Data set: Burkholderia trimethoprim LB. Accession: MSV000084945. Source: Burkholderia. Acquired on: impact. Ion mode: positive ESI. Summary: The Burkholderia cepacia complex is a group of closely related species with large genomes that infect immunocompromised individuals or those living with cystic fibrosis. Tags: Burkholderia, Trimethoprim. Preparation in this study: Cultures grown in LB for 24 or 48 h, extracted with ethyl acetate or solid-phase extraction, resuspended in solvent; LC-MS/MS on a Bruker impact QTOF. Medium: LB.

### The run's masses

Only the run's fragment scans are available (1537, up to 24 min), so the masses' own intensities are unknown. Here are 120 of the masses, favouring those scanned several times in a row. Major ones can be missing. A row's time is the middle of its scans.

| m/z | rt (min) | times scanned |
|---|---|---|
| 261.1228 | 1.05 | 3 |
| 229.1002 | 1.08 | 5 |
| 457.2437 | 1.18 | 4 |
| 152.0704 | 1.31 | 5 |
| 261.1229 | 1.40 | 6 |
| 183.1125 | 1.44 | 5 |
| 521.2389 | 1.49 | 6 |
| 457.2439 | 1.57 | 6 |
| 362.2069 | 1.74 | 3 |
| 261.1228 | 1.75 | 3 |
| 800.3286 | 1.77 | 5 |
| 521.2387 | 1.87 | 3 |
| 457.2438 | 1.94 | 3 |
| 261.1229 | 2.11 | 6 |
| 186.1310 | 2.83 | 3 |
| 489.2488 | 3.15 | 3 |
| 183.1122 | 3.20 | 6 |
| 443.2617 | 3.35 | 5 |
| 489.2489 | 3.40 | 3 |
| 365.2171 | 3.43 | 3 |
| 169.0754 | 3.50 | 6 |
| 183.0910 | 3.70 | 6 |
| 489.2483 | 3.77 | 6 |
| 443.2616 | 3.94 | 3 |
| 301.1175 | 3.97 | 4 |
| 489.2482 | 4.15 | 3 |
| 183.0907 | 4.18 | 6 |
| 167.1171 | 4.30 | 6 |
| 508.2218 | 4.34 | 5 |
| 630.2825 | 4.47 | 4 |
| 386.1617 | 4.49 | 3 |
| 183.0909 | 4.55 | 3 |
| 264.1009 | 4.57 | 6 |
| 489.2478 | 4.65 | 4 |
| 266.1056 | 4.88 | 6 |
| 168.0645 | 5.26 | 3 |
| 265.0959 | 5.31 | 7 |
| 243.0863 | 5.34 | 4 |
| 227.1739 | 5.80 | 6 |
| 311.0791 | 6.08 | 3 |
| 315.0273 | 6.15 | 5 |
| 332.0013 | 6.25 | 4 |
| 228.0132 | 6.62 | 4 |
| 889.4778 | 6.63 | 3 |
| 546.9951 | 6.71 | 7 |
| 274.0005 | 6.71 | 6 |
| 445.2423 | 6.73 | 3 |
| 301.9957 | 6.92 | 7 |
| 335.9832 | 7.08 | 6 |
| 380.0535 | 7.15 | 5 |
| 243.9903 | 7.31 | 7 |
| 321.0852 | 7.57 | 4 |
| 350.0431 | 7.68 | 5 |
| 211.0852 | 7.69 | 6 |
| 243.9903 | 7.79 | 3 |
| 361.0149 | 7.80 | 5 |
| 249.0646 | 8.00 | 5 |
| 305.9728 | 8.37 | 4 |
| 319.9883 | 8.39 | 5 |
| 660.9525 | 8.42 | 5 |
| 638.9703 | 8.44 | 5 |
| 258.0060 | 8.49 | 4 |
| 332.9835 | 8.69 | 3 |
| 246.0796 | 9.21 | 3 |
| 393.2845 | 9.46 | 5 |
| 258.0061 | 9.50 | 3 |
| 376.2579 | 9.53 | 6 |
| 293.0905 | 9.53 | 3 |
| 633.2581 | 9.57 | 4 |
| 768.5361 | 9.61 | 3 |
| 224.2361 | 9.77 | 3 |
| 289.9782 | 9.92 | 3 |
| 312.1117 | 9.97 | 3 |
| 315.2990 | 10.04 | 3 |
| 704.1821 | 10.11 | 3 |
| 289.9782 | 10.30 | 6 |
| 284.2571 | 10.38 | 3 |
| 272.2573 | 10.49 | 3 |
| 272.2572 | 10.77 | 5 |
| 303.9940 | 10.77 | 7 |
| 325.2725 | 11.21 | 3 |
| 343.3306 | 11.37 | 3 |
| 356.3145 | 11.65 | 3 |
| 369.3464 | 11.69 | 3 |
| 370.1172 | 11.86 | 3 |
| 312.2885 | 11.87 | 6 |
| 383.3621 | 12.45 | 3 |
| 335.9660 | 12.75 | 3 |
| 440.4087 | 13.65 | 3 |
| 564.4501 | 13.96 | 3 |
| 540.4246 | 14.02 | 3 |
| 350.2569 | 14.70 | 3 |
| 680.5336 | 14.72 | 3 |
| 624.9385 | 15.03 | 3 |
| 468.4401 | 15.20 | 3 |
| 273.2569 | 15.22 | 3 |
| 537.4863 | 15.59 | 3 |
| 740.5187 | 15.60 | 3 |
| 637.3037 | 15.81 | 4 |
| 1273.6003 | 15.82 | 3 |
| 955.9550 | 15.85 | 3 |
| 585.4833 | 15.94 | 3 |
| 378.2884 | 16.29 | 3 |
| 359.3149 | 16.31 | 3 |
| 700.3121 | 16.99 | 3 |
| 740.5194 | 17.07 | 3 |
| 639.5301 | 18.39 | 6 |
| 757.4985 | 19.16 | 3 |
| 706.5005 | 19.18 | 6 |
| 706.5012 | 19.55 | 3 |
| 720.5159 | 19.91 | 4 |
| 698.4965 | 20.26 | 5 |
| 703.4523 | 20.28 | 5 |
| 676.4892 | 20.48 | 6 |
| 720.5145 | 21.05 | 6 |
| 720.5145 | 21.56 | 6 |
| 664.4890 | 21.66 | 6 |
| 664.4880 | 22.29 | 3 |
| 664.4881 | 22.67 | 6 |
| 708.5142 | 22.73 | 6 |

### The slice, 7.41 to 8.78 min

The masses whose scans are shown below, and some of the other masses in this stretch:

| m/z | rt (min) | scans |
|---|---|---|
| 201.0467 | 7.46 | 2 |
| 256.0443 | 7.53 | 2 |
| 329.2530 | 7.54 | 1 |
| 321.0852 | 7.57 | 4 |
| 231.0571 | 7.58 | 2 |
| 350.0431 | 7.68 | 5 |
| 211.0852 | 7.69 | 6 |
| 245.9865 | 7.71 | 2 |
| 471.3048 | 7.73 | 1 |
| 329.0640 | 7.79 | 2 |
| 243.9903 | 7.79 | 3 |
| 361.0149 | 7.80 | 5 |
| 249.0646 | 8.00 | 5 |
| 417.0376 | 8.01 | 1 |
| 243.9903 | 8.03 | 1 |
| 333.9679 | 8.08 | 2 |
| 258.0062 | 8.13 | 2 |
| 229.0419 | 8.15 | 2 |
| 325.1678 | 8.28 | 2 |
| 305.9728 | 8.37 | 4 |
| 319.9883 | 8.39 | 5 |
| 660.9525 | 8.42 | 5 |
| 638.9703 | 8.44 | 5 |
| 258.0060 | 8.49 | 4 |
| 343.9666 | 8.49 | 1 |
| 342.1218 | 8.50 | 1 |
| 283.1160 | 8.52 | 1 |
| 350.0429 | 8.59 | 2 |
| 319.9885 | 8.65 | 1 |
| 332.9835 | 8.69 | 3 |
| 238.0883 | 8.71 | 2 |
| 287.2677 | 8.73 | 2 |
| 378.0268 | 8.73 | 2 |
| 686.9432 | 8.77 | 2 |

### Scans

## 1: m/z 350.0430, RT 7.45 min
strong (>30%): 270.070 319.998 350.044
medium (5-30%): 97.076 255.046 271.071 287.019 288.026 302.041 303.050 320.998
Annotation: Neutral losses: CH4S to 302.041. Low-mass fragments fit 97.076 C5H9N2+. Formula candidates: C14H12N3O6S+, score 0.72. If right, neutral C14H11N3O6S, [M+H]+.

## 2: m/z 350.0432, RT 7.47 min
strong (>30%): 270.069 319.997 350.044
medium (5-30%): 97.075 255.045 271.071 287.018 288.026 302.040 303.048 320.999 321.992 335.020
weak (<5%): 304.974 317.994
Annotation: Neutral losses: CH4S to 302.040. Low-mass fragments fit 97.075 C5H9N2+. Formula candidates: C14H12N3O6S+, score 0.66. If right, neutral C14H11N3O6S, [M+H]+.

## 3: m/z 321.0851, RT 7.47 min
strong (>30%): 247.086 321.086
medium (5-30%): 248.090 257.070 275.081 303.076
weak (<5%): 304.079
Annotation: Likely formula C18H12N2O4 ([M+H]+, ion C18H13N2O4+).
Fragment ions: 247.086 C16H11N2O+ loss of C2H2O3 | 257.070 C17H9N2O+ loss of CH2O2 + H2O | 275.081 C17H11N2O2+ loss of CH2O2 | 303.076 C18H11N2O3+ loss of H2O | 321.086 C18H13N2O4+ precursor

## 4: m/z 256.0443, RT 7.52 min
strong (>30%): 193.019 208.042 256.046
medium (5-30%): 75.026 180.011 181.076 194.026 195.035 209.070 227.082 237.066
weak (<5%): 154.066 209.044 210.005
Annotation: Reads as calcium adduct ion (CaC10H16O3S+).

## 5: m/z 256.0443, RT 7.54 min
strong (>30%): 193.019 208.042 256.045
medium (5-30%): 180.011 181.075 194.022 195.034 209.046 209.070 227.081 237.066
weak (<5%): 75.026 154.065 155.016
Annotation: Reads as calcium adduct ion (CaC10H16O3S+).

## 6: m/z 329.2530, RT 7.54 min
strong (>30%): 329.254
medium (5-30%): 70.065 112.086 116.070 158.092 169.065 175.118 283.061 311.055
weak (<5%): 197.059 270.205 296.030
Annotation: Likely formula C16H32N4O3 ([M+H]+, ion C16H33N4O3+).
Candidates for C16H32N4O3 [M+H]+, with the chance of each: CCCCCCCCCC(=O)OC(=O)C(N)CCCN=C(N)N: 0.10 | not listed: 0.90
Fragment ions: 70.065 C4H8N+ | 112.086 C5H10N3+ | 116.070 C5H10NO2+ | 158.092 C6H12N3O2+ | 169.065 C12H9O+ | 175.118 C6H15N4O2+ | 270.205 C15H28NO3+ loss of CH5N3 | 329.254 C16H33N4O3+ precursor

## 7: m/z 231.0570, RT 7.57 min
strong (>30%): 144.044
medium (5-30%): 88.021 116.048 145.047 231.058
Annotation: Tentatively 3-(4,5-dihydro-1,3-thiazole-2-carbonyl)-1H-indole, O=C(C1=NCCS1)c1c[nH]c2ccccc12 (C12H10N2OS, [M+H]+).
Candidates for C12H10N2OS [M+H]+, with the chance of each: 3-(4,5-dihydro-1,3-thiazole-2-carbonyl)-1H-indole, O=C(C1=NCCS1)c1c[nH]c2ccccc12: 0.56 | not listed: 0.44
Fragment ions: 88.021 C3H6NS+ | 144.044 C9H6NO+ loss of C3H5NS | 231.058 C12H11N2OS+ precursor

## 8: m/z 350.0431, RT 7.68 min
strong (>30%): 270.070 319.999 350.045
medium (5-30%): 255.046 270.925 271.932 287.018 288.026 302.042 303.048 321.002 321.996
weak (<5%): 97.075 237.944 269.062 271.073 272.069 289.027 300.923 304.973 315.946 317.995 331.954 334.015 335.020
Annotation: Formula candidates: C8H11F3N3O9+, score 0.71; C14H12N3O6S+, score 0.23. If right, neutral C8H10F3N3O9, [M+H]+. Under C8H11F3N3O9+: assigned product ions: 319.999 C6H5F3N3O9+, 302.042 C7H10F2N3O8+, 288.026 C6H8F2N3O8+, 255.046 C6H11N2O9+, 97.075 C5H9N2+.

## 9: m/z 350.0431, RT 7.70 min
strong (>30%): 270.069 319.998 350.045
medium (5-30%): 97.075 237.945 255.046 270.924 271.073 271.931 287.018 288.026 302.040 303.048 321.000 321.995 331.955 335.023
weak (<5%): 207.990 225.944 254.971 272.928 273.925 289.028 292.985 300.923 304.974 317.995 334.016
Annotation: Neutral losses: CH4S to 302.040. Low-mass fragments fit 97.075 C5H9N2+. Formula candidates: C14H12N3O6S+, score 0.43.

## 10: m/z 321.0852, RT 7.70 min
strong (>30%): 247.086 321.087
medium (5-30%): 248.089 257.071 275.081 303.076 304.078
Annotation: Likely formula C18H12N2O4 ([M+H]+, ion C18H13N2O4+).
Fragment ions: 247.086 C16H11N2O+ loss of C2H2O3 | 257.071 C17H9N2O+ loss of CH2O2 + H2O | 275.081 C17H11N2O2+ loss of CH2O2 | 303.076 C18H11N2O3+ loss of H2O | 321.087 C18H13N2O4+ precursor

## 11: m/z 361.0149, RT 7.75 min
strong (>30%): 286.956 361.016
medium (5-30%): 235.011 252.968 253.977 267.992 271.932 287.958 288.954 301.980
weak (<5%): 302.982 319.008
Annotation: Likely inorganic or metal-containing ion.

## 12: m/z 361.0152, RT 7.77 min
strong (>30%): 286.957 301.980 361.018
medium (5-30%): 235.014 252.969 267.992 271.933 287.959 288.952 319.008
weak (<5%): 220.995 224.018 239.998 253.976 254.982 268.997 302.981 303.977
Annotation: Likely inorganic or metal-containing ion.

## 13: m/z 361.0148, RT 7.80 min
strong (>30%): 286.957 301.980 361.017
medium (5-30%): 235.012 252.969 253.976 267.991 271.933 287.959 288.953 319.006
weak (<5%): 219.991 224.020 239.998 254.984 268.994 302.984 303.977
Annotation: Likely inorganic or metal-containing ion.

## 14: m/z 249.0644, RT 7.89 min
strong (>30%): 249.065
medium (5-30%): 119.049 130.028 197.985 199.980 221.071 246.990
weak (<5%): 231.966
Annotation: [M+H]+ of C15H8N2O2, probably Tryptanthrin, O=C1c2ccccc2-n2c1nc1ccccc1c2=O.

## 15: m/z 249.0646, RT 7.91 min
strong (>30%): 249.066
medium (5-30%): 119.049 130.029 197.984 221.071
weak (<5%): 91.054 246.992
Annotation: [M+H]+ of C15H8N2O2, probably Tryptanthrin, O=C1c2ccccc2-n2c1nc1ccccc1c2=O.
Candidates for C15H8N2O2 [M+H]+, with the chance of each: Tryptanthrin, O=C1c2ccccc2-n2c1nc1ccccc1c2=O: 0.71 | Isoindolo[1,2-b]quinazoline-10,12-dione, O=C1c2ccccc2-c2nc3ccccc3c(=O)n21: 0.12 | not listed: 0.17
Fragment ions: 221.071 C14H9N2O+ loss of CO | 249.066 C15H9N2O2+ precursor

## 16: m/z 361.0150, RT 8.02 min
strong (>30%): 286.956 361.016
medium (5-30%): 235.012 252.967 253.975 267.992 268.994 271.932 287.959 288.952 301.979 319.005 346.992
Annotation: Likely inorganic or metal-containing ion.

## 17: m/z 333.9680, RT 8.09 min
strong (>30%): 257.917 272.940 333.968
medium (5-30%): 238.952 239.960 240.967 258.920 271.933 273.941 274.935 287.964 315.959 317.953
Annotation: Likely inorganic or metal-containing ion.

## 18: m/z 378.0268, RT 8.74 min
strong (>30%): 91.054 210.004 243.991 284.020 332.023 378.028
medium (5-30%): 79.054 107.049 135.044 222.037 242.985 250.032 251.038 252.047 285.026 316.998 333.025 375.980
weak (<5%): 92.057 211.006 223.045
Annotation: Neutral losses: CH2O2 to 332.023. Low-mass fragments fit 91.054 C7H7+, 79.054 C6H7+. Commonly read as 91.054 (benzyl or tropylium), though other structures fit.

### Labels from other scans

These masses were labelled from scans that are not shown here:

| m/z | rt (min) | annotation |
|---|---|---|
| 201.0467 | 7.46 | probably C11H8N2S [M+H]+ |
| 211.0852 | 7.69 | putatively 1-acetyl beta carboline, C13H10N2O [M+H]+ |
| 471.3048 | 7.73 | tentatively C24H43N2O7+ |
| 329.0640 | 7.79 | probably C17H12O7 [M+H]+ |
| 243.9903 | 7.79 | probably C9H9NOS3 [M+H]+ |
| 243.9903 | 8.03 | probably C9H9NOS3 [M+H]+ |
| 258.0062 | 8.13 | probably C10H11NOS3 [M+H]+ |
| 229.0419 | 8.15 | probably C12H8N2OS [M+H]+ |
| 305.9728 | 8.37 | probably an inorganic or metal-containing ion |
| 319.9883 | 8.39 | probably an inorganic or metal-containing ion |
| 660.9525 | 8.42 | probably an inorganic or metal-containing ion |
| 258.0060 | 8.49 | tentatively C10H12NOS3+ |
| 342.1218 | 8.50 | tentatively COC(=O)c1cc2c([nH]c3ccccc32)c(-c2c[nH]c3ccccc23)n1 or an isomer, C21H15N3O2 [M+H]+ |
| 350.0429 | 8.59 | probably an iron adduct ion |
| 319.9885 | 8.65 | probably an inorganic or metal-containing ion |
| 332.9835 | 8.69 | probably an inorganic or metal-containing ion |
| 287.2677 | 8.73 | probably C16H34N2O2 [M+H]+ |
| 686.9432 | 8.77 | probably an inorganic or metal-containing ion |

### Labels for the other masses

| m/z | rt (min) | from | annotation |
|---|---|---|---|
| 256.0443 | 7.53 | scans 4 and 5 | probably a calcium adduct ion |
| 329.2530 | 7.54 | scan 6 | probably C16H32N4O3 [M+H]+ |
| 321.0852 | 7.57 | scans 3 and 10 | probably C18H12N2O4 [M+H]+ |
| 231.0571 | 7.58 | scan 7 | tentatively 3-(4,5-dihydro-1,3-thiazole-2-carbonyl)-1H-indole, C12H10N2OS [M+H]+ |
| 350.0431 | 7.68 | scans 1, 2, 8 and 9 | no label |
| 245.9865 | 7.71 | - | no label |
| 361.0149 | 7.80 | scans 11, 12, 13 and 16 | probably an inorganic or metal-containing ion |
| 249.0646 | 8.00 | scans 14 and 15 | likely Tryptanthrin, C15H8N2O2 [M+H]+ |
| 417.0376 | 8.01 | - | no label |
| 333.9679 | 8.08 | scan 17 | probably an inorganic or metal-containing ion |
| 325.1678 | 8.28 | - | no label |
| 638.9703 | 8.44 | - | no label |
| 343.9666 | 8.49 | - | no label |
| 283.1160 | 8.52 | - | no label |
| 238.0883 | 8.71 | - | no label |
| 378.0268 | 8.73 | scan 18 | no label |